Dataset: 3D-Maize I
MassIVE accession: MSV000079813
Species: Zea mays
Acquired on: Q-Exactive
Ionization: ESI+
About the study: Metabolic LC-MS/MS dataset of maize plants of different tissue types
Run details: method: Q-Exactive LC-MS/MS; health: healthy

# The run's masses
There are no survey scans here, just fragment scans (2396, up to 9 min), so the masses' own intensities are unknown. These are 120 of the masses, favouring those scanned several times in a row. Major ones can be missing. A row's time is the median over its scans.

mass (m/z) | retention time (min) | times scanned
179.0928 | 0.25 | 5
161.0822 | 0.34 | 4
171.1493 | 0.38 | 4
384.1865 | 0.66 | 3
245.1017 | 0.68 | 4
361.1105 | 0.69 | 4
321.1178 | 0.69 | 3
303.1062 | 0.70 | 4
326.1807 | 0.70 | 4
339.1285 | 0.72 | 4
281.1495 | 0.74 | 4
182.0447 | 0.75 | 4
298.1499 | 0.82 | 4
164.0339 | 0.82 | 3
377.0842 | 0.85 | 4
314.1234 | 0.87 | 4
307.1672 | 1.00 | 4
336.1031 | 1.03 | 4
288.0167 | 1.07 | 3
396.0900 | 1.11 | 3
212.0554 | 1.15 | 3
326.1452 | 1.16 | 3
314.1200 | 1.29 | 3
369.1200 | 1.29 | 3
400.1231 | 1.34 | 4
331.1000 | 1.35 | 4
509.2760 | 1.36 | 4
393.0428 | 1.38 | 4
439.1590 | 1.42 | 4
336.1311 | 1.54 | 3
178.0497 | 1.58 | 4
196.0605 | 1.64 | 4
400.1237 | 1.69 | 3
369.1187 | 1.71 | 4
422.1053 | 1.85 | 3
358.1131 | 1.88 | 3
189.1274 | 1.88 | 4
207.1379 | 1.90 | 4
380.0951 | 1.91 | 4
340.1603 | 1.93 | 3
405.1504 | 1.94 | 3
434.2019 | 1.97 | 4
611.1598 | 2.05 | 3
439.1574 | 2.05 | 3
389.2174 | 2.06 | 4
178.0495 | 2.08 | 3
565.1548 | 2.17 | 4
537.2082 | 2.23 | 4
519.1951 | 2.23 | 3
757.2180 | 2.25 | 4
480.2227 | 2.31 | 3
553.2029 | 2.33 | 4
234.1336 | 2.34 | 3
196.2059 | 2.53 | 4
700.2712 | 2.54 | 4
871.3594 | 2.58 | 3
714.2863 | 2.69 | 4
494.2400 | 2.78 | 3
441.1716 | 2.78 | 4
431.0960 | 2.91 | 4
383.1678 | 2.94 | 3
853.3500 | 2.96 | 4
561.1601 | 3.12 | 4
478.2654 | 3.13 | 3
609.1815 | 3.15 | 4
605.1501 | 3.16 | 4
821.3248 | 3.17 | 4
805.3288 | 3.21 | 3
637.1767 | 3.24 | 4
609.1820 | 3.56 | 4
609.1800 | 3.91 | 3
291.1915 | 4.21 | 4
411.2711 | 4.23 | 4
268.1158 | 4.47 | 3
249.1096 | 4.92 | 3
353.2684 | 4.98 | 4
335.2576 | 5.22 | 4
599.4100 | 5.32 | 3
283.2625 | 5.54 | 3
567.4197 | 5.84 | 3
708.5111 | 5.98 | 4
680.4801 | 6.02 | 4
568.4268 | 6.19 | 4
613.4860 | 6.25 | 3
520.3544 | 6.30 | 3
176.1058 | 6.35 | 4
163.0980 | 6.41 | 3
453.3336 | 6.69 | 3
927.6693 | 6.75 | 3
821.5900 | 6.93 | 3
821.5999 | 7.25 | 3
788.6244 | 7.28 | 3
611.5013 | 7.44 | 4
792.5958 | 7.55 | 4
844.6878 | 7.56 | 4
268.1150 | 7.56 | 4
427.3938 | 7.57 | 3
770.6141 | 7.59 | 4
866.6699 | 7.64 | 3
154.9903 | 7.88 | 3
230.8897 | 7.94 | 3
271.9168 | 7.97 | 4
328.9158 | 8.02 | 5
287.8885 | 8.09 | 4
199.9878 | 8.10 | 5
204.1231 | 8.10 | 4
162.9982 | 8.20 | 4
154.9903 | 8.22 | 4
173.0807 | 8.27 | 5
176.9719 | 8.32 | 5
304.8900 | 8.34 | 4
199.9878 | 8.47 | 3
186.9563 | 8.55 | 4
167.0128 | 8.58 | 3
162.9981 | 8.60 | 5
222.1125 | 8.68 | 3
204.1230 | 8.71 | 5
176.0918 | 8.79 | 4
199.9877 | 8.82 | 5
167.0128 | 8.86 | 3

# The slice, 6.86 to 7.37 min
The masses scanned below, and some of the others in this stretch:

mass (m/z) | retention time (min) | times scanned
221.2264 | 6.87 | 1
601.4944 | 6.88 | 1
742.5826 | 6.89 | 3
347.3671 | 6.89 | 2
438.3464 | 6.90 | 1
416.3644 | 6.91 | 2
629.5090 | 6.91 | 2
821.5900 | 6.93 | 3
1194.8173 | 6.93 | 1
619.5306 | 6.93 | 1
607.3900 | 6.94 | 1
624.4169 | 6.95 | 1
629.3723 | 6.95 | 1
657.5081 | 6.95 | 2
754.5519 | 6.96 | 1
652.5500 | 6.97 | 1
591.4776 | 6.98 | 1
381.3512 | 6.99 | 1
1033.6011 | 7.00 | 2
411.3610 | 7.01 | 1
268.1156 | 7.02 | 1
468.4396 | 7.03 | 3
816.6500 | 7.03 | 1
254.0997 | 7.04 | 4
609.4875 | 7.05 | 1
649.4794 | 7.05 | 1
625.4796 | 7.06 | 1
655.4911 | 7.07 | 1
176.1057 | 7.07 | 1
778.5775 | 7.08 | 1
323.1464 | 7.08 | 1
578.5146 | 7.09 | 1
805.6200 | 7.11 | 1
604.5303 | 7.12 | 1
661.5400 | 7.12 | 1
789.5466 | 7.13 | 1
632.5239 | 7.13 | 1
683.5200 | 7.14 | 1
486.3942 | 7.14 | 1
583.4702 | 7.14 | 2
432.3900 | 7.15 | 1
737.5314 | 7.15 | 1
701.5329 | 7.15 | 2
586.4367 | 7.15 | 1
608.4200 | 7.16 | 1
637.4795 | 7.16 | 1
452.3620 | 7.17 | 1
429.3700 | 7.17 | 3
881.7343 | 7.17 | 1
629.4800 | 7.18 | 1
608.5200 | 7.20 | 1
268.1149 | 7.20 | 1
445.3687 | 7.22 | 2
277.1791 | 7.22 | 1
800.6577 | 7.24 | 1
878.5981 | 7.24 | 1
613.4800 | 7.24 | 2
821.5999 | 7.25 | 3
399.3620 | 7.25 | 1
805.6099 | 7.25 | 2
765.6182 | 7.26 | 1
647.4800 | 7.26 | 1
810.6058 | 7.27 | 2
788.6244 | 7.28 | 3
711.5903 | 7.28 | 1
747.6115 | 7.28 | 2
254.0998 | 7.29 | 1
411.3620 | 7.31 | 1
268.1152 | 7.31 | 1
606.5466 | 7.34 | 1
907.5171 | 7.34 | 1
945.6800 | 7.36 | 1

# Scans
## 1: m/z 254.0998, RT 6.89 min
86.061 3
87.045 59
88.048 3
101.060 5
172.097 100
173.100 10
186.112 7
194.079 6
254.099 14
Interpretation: Tentatively 2-[acetyl(2-acetyloxyethyl)amino]ethyl acetate, CC(=O)OCCN(CCOC(C)=O)C(C)=O (C10H17NO5, [M+Na]+). (p = 0.65).
Peak assignments:
87.045 C4H7O2+ (loss of C6H10NNaO3)
101.060 C5H9O2+ (loss of C5H8NNaO3)
172.097 C8H14NO3+ (loss of C2H3NaO2)
186.112 C9H16NO3+ (loss of CHNaO2)
194.079 C8H13NNaO3+ (loss of C2H4O2)
254.099 precursor
Ranked candidates for C10H17NO5 [M+Na]+:
2-[acetyl(2-acetyloxyethyl)amino]ethyl acetate, CC(=O)OCCN(CCOC(C)=O)C(C)=O (0.65)
none of these (0.35)

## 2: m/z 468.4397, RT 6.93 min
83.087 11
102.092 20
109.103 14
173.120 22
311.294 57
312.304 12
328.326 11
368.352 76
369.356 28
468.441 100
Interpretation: Ion formula probably C29H58NO3+. A better scan would help confirm this. (p = 0.82).
Peak assignments:
102.092 C5H12NO+
311.294 C20H39O2+ (loss of C9H19NO)
368.352 C23H46NO2+ (loss of C6H12O)
468.441 precursor
Ranked candidates for C29H57NO3 [M+H]+:
CCCCCCCCCCCCCCCCCC(=O)OCCN1C(C)(C)CC(O)CC1(C)C (0.24)
none of these (0.76)

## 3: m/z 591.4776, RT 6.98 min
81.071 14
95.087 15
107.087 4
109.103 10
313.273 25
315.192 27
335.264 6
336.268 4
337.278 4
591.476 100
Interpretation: No annotation.

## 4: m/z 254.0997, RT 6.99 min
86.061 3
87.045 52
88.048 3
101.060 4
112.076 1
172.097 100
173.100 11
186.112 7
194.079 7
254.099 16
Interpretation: Tentatively 2-[acetyl(2-acetyloxyethyl)amino]ethyl acetate, CC(=O)OCCN(CCOC(C)=O)C(C)=O (C10H17NO5, [M+Na]+). (p = 0.65).
Peak assignments:
87.045 C4H7O2+ (loss of C6H10NNaO3)
172.097 C8H14NO3+ (loss of C2H3NaO2)
186.112 C9H16NO3+ (loss of CHNaO2)
194.079 C8H13NNaO3+ (loss of C2H4O2)
254.099 precursor
Ranked candidates for C10H17NO5 [M+Na]+:
2-[acetyl(2-acetyloxyethyl)amino]ethyl acetate, CC(=O)OCCN(CCOC(C)=O)C(C)=O (0.65)
none of these (0.35)

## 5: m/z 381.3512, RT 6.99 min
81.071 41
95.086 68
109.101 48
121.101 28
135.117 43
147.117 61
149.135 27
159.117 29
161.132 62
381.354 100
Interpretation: The ion is C28H45+. (p = 0.98). Class: Steroids and steroid derivatives.
Peak assignments:
81.071 C6H9+
95.086 C7H11+
109.101 C8H13+
121.101 C9H13+
135.117 C10H15+
147.117 C11H15+
159.117 C12H15+
161.132 C12H17+
381.354 precursor

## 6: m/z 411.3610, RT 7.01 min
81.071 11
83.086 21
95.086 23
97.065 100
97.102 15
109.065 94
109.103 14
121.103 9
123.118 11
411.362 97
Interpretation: C29H47O+; most likely C29H46O as [M+H]+. No structure assigned. (p = 0.97).
Peak assignments:
83.086 C6H11+
95.086 C7H11+
97.065 C6H9O+
97.102 C7H13+
109.065 C7H9O+
411.362 precursor
Ranked candidates for C29H46O [M+H]+:
Stigmasta-4,22-dien-3-one, CCC(C=CC(C)C1CCC2C3CCC4=CC(=O)CCC4(C)C3CCC12C)C(C)C (0.21)
C=C(CCC(C)C1CCC2C3CCC4=CC(=O)CCC4(C)C3CCC12C)C(C)CC (0.03)
none of these (0.76)

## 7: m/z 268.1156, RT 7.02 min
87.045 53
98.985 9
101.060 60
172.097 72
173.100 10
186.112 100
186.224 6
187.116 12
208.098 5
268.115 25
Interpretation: C11H19NNaO5+; most likely C11H19NO5 as [M+Na]+. No structure assigned. Another ion of the same compound would help confirm this. (p = 0.82).
Peak assignments:
87.045 C4H7O2+ (loss of C7H12NNaO3)
101.060 C5H9O2+ (loss of C6H10NNaO3)
172.097 C8H14NO3+ (loss of C3H5NaO2)
186.112 C9H16NO3+ (loss of C2H3NaO2)
208.098 C11H14NO3+
268.115 precursor

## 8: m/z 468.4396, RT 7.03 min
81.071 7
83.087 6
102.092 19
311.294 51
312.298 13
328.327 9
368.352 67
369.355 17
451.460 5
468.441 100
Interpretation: Ion formula probably C29H58NO3+. A better scan would help confirm this. (p = 0.51).
Peak assignments:
102.092 C5H12NO+
311.294 C20H39O2+ (loss of C9H19NO)
368.352 C23H46NO2+ (loss of C6H12O)
468.441 precursor
Ranked candidates for C29H57NO3 [M+H]+:
CCCCCCCCCCCCCCCCCC(=O)OCCN1C(C)(C)CC(O)CC1(C)C (0.15)
none of these (0.85)

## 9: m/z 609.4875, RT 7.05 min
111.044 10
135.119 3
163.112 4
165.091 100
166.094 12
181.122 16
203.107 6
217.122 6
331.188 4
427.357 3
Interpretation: The ion is C40H65O4+. A better scan would help confirm this. (p = 0.90).
Peak assignments:
111.044 C6H7O2+
163.112 C11H15O+
165.091 C10H13O2+
181.122 C11H17O2+
203.107 C13H15O2+
217.122 C14H17O2+

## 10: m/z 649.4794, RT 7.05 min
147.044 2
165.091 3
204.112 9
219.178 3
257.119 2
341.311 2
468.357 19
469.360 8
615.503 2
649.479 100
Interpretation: Ion formula probably C40H66NaO5+. (p = 0.66).
Peak assignments:
147.044 C9H7O2+
165.091 C10H13O2+
468.357 C29H49NaO3+•
649.479 precursor

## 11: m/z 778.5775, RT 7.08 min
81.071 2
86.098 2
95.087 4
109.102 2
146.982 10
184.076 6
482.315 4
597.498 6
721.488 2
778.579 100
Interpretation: Low-mass fragments fit 109.102 C8H13+, 95.087 C7H11+.

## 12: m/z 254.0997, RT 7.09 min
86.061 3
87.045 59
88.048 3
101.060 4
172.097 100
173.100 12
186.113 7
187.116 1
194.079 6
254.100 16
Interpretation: Tentatively 2-[acetyl(2-acetyloxyethyl)amino]ethyl acetate, CC(=O)OCCN(CCOC(C)=O)C(C)=O (C10H17NO5, [M+Na]+). (p = 0.65).
Peak assignments:
87.045 C4H7O2+ (loss of C6H10NNaO3)
172.097 C8H14NO3+ (loss of C2H3NaO2)
186.113 C9H16NO3+ (loss of CHNaO2)
194.079 C8H13NNaO3+ (loss of C2H4O2)
254.100 precursor
Ranked candidates for C10H17NO5 [M+Na]+:
2-[acetyl(2-acetyloxyethyl)amino]ethyl acetate, CC(=O)OCCN(CCOC(C)=O)C(C)=O (0.65)
none of these (0.35)

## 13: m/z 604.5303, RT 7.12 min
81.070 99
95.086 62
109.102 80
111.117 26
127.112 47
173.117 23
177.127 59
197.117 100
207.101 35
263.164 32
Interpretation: Tentative formulas, best first: C38H70NO4+, score 0.87. Top candidate: [M+NH4]+ of C38H66O4. If C38H70NO4+: fragments: 263.164 C16H23O3+, 207.101 C12H15O3+, 197.117 C11H17O3+, 177.127 C12H17O+, 173.117 C9H17O3+, 127.112 C8H15O+, 111.117 C8H15+, 109.102 C8H13+, 95.086 C7H11+, 81.070 C6H9+.

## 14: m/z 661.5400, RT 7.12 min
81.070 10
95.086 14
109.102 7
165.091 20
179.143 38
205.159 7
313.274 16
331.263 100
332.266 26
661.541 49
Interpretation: Low-mass fragments fit 109.102 C8H13+, 95.086 C7H11+, 81.070 C6H9+.

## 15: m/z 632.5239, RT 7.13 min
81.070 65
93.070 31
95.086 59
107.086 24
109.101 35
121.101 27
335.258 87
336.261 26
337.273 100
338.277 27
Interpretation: diacylglycerol; DG 18:2_18:3; C39H66O5; [M+NH4]+. Chain lengths come from the fragments; sn-positions and double-bond positions are open.
Peak assignments:
81.070 C6H9+
93.070 C7H9+
95.086 C7H11+
107.086 C8H11+
109.101 C8H13+
121.101 C9H13+
335.258 C21H35O3+
337.273 C21H37O3+

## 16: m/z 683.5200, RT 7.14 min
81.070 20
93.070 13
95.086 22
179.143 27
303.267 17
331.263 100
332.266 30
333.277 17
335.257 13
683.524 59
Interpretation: Low-mass fragments fit 95.086 C7H11+, 93.070 C7H9+, 81.070 C6H9+. Tentative formulas, best first: C38H71N2O8+, score 0.33.

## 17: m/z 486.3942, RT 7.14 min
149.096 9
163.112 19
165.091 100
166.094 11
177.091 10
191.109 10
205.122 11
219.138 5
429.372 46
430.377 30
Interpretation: The ion is C31H52NO3+. (p = 0.98).
Peak assignments:
149.096 C10H13O+
163.112 C11H15O+
165.091 C10H13O2+
177.091 C11H13O2+
205.122 C13H17O2+
219.138 C14H19O2+
429.372 C29H49O2+ (loss of C2H3NO)

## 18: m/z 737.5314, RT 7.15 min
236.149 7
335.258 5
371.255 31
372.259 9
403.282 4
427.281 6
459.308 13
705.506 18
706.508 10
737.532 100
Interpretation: Ion formula probably C41H73N2O9+. (p = 0.59).
Peak assignments:
236.149 C10H22NO5+
335.258 C21H35O3+
371.255 C19H35N2O5+
403.282 C20H39N2O6+
427.281 C22H39N2O6+
459.308 C23H43N2O7+
705.506 C40H69N2O8+ (loss of CH4O)
737.532 precursor
Ranked candidates for C41H72N2O9 [M+H]+:
oceanalin A, COC(C=CCCCCCCCCCCCCC(OC1OC(CO)C(O)C(O)C1O)C(C)N)CCCCCCCC1NCCc2cc(O)c(O)cc21 (0.38)
none of these (0.62)

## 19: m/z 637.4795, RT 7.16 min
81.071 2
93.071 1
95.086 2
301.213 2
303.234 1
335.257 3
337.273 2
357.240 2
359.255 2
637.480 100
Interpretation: Elutes with scan 15, and together they fit one molecule, C39H66O5, as [M+NH4]+ there and [M+Na]+ here. So this ion is probably C39H66NaO5+.
Peak assignments:
95.086 C7H11+
301.213 C18H30NaO2+
357.240 C21H34NaO3+
359.255 C21H36NaO3+
637.480 precursor

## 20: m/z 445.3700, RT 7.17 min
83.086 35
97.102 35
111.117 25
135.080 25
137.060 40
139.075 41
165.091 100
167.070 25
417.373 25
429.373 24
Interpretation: Ion formula probably C29H49O3+. A better scan would help confirm this. (p = 0.86).
Peak assignments:
83.086 C6H11+
97.102 C7H13+
111.117 C8H15+
135.080 C9H11O+
137.060 C8H9O2+
139.075 C8H11O2+
165.091 C10H13O2+
167.070 C9H11O3+
417.373 C28H49O2+ (loss of CO)

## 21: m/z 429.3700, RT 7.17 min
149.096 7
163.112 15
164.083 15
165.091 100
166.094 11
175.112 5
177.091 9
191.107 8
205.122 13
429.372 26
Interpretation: C29H49O2+; most likely C29H48O2 as [M+H]+. No structure assigned. (p = 0.74). Class: Prenol lipids.
Peak assignments:
149.096 C10H13O+
163.112 C11H15O+
164.083 C10H12O2+•
165.091 C10H13O2+
175.112 C12H15O+
177.091 C11H13O2+
191.107 C12H15O2+
205.122 C13H17O2+
429.372 precursor

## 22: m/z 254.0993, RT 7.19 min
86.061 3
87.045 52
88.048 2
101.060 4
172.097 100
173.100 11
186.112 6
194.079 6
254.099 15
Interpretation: Tentatively 2-[acetyl(2-acetyloxyethyl)amino]ethyl acetate, CC(=O)OCCN(CCOC(C)=O)C(C)=O (C10H17NO5, [M+Na]+). (p = 0.65).
Peak assignments:
87.045 C4H7O2+ (loss of C6H10NNaO3)
101.060 C5H9O2+ (loss of C5H8NNaO3)
172.097 C8H14NO3+ (loss of C2H3NaO2)
186.112 C9H16NO3+ (loss of CHNaO2)
194.079 C8H13NNaO3+ (loss of C2H4O2)
254.099 precursor
Ranked candidates for C10H17NO5 [M+Na]+:
2-[acetyl(2-acetyloxyethyl)amino]ethyl acetate, CC(=O)OCCN(CCOC(C)=O)C(C)=O (0.65)
none of these (0.35)

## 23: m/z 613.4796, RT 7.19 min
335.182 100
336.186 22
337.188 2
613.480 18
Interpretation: Ion formula probably C37H66NaO5+. Another ion of the same compound would help confirm this. (p = 0.56).
Peak assignments:
335.182 C17H28NaO5+
613.480 precursor

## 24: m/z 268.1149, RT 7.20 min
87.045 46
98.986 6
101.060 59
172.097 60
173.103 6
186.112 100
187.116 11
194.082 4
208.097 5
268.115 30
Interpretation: C11H19NNaO5+; most likely C11H19NO5 as [M+Na]+. No structure assigned. Another ion of the same compound would help confirm this. (p = 0.74).
Peak assignments:
87.045 C4H7O2+ (loss of C7H12NNaO3)
101.060 C5H9O2+ (loss of C6H10NNaO3)
172.097 C8H14NO3+ (loss of C3H5NaO2)
186.112 C9H16NO3+ (loss of C2H3NaO2)
194.082 C10H12NO3+
208.097 C11H14NO3+
268.115 precursor

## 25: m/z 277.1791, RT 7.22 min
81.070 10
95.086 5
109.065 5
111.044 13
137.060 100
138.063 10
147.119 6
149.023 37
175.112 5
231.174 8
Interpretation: C17H25O3+; most likely C17H24O3 as [M+H]+. No structure assigned. (p = 0.74).
Peak assignments:
81.070 C6H9+ (loss of C11H16O3)
95.086 C7H11+ (loss of C10H14O3)
109.065 C7H9O+ (loss of C10H16O2)
111.044 C6H7O2+ (loss of C11H18O)
137.060 C8H9O2+ (loss of C9H16O)
149.023 C8H5O3+ (loss of C9H20)
175.112 C12H15O+ (loss of C5H10O2)
231.174 C16H23O+ (loss of CH2O2)

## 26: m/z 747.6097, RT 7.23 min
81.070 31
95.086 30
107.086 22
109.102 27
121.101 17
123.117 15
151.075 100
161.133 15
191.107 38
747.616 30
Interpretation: Low-mass fragments fit 161.133 C12H17+, 123.117 C9H15+, 121.101 C9H13+, 109.102 C8H13+, 107.086 C8H11+, 95.086 C7H11+, 81.070 C6H9+.

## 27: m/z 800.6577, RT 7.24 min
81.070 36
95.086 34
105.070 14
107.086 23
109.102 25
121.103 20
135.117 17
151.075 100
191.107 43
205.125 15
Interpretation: Low-mass fragments fit 135.117 C10H15+, 109.102 C8H13+, 107.086 C8H11+, 105.070 C8H9+, 95.086 C7H11+, 81.070 C6H9+.

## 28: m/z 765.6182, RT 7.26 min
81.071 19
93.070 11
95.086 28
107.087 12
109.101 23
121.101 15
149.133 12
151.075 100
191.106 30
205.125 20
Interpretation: Low-mass fragments fit 149.133 C11H17+, 121.101 C9H13+, 109.101 C8H13+, 95.086 C7H11+, 93.070 C7H9+.

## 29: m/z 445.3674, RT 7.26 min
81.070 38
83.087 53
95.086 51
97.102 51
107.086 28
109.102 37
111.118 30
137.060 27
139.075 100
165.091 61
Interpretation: The ion is C29H49O3+. (p = 0.98).
Peak assignments:
81.070 C6H9+
95.086 C7H11+
97.102 C7H13+
107.086 C8H11+
109.102 C8H13+
137.060 C8H9O2+
139.075 C8H11O2+
165.091 C10H13O2+
Ranked candidates for C29H48O3 [M+H]+:
Cc1c(C)c2c(c(C=O)c1O)CCC(C)(CCCC(C)CCCC(C)CCCC(C)C)O2 (0.08)
CC(=CCC1=C(C)C(=O)C2(C)OC2(C)C1=O)CCCC(C)CCCC(C)CCCC(C)C (0.04)
none of these (0.88)

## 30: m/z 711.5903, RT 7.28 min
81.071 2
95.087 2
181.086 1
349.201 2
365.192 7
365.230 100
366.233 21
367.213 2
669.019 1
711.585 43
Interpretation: Tentative formulas, best first: C41H79N2O7+, score 0.12.

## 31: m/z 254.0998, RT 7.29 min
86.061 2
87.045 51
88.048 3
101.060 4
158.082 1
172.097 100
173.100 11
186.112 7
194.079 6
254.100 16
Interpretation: Tentatively 2-[acetyl(2-acetyloxyethyl)amino]ethyl acetate, CC(=O)OCCN(CCOC(C)=O)C(C)=O (C10H17NO5, [M+Na]+). (p = 0.65).
Peak assignments:
87.045 C4H7O2+ (loss of C6H10NNaO3)
172.097 C8H14NO3+ (loss of C2H3NaO2)
186.112 C9H16NO3+ (loss of CHNaO2)
194.079 C8H13NNaO3+ (loss of C2H4O2)
254.100 precursor
Ranked candidates for C10H17NO5 [M+Na]+:
2-[acetyl(2-acetyloxyethyl)amino]ethyl acetate, CC(=O)OCCN(CCOC(C)=O)C(C)=O (0.65)
none of these (0.35)

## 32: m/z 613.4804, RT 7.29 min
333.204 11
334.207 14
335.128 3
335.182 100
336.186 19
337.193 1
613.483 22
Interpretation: Ion formula probably C37H66NaO5+. Another ion of the same compound would help confirm this. (p = 0.60).
Peak assignments:
333.204 C18H30NaO4+
335.182 C17H28NaO5+
613.483 precursor

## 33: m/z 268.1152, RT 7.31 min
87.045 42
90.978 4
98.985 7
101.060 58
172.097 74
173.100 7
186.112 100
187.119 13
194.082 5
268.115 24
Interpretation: C11H19NNaO5+; most likely C11H19NO5 as [M+Na]+. No structure assigned. Another ion of the same compound would help confirm this. (p = 0.82).
Peak assignments:
87.045 C4H7O2+ (loss of C7H12NNaO3)
101.060 C5H9O2+ (loss of C6H10NNaO3)
172.097 C8H14NO3+ (loss of C3H5NaO2)
186.112 C9H16NO3+ (loss of C2H3NaO2)
194.082 C10H12NO3+
268.115 precursor

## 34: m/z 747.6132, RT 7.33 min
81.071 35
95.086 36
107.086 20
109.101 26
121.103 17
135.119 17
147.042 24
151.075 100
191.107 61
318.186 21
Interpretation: Low-mass fragments fit 109.101 C8H13+, 107.086 C8H11+, 95.086 C7H11+, 81.071 C6H9+.

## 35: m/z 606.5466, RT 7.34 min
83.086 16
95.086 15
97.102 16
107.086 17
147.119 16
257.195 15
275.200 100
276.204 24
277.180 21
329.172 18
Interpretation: Tentative formulas, best first: C38H72NO4+, score 0.58. Top candidate: [M+NH4]+ of C38H68O4. If C38H72NO4+: assigned product ions: 277.180 C17H25O3+, 275.200 C18H27O2+, 107.086 C8H11+, 97.102 C7H13+, 95.086 C7H11+, 83.086 C6H11+.

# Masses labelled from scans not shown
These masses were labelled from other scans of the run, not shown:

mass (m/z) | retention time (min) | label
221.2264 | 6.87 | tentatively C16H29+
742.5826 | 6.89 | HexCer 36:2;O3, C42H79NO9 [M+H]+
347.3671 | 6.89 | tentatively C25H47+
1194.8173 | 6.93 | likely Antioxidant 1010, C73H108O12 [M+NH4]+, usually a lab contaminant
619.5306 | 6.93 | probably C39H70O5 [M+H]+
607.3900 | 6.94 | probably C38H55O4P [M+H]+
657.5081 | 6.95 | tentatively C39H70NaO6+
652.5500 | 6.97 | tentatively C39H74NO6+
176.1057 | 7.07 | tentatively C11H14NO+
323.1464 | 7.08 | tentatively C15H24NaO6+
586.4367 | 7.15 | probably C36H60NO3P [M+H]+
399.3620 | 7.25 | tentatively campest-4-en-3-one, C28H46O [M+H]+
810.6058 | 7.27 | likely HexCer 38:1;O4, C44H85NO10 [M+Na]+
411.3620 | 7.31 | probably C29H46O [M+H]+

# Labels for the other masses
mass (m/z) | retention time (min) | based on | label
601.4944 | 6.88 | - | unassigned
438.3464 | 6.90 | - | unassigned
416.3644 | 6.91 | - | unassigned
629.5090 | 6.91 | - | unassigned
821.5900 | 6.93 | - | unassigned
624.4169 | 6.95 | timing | probably [M+NH4]+ of the molecule that gives 607.3900 (C38H55O4P)
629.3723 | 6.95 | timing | probably [M+Na]+ of the molecule that gives 607.3900 (C38H55O4P)
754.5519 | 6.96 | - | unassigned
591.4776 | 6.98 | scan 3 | unassigned
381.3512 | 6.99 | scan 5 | C28H45+
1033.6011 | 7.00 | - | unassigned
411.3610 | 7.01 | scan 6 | probably C29H46O [M+H]+
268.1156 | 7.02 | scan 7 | probably C11H19NO5 [M+Na]+
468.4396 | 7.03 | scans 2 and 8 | tentatively C29H58NO3+
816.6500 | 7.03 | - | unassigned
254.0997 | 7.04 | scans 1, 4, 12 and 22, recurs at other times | tentatively 2-[acetyl(2-acetyloxyethyl)amino]ethyl acetate, C10H17NO5 [M+Na]+, usually a lab contaminant (perhaps background, or a peak's tail)
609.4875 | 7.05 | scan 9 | probably C40H65O4+
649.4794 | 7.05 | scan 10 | tentatively C40H66NaO5+
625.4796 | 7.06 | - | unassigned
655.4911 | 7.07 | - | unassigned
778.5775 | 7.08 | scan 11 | unassigned
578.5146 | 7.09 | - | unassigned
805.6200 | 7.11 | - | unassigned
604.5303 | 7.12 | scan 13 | unassigned
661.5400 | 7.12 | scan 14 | unassigned
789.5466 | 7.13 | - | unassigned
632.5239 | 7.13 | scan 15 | DG 18:2_18:3, C39H66O5 [M+NH4]+
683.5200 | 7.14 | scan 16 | unassigned
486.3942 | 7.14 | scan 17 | C31H52NO3+
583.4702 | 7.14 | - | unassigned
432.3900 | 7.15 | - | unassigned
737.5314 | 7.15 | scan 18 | tentatively C41H73N2O9+
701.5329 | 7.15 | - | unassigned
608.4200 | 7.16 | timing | probably [M+Na]+ of the molecule that gives 586.4367 (C36H60NO3P)
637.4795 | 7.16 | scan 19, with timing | probably [M+Na]+ of the molecule that gives 632.5239 (DG 18:2_18:3)
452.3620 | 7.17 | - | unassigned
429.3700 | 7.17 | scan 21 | probably C29H48O2 [M+H]+
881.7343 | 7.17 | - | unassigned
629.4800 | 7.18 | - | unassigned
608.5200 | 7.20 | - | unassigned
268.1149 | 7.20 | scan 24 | probably C11H19NO5 [M+Na]+
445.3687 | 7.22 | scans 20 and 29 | tentatively C29H49O3+
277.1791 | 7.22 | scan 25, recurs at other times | probably C17H24O3 [M+H]+ (perhaps background, or a peak's tail)
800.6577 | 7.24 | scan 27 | unassigned
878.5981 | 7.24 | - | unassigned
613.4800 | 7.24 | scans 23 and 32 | tentatively C37H66NaO5+
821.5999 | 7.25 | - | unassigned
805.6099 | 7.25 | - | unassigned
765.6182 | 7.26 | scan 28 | unassigned
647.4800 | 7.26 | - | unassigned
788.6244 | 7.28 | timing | probably [M+H]+ of the molecule that gives 810.6058 (likely HexCer 38:1;O4)
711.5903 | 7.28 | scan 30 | unassigned
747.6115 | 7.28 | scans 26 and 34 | unassigned
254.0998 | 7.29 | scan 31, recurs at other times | tentatively 2-[acetyl(2-acetyloxyethyl)amino]ethyl acetate, C10H17NO5 [M+Na]+, usually a lab contaminant (perhaps background, or a peak's tail)
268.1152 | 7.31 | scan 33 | probably C11H19NO5 [M+Na]+
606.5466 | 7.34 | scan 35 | unassigned
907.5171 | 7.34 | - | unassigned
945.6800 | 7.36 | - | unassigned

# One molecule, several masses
- At 6.94 min, 3 masses probably come from one molecule, C38H55O4P: 607.3900 [M+H]+, 629.3723 [M+Na]+ and 624.4169 [M+NH4]+.
- At 7.13 min, 2 masses probably come from one molecule, DG 18:2_18:3 (C39H66O5): 632.5239 [M+NH4]+ and 637.4795 [M+Na]+.
- At 7.15 min, 2 masses probably come from one molecule, C36H60NO3P: 586.4367 [M+H]+ and 608.4200 [M+Na]+.
- At 7.27 min, 2 masses probably come from one molecule, likely HexCer 38:1;O4 (C44H85NO10): 810.6058 [M+Na]+ and 788.6244 [M+H]+.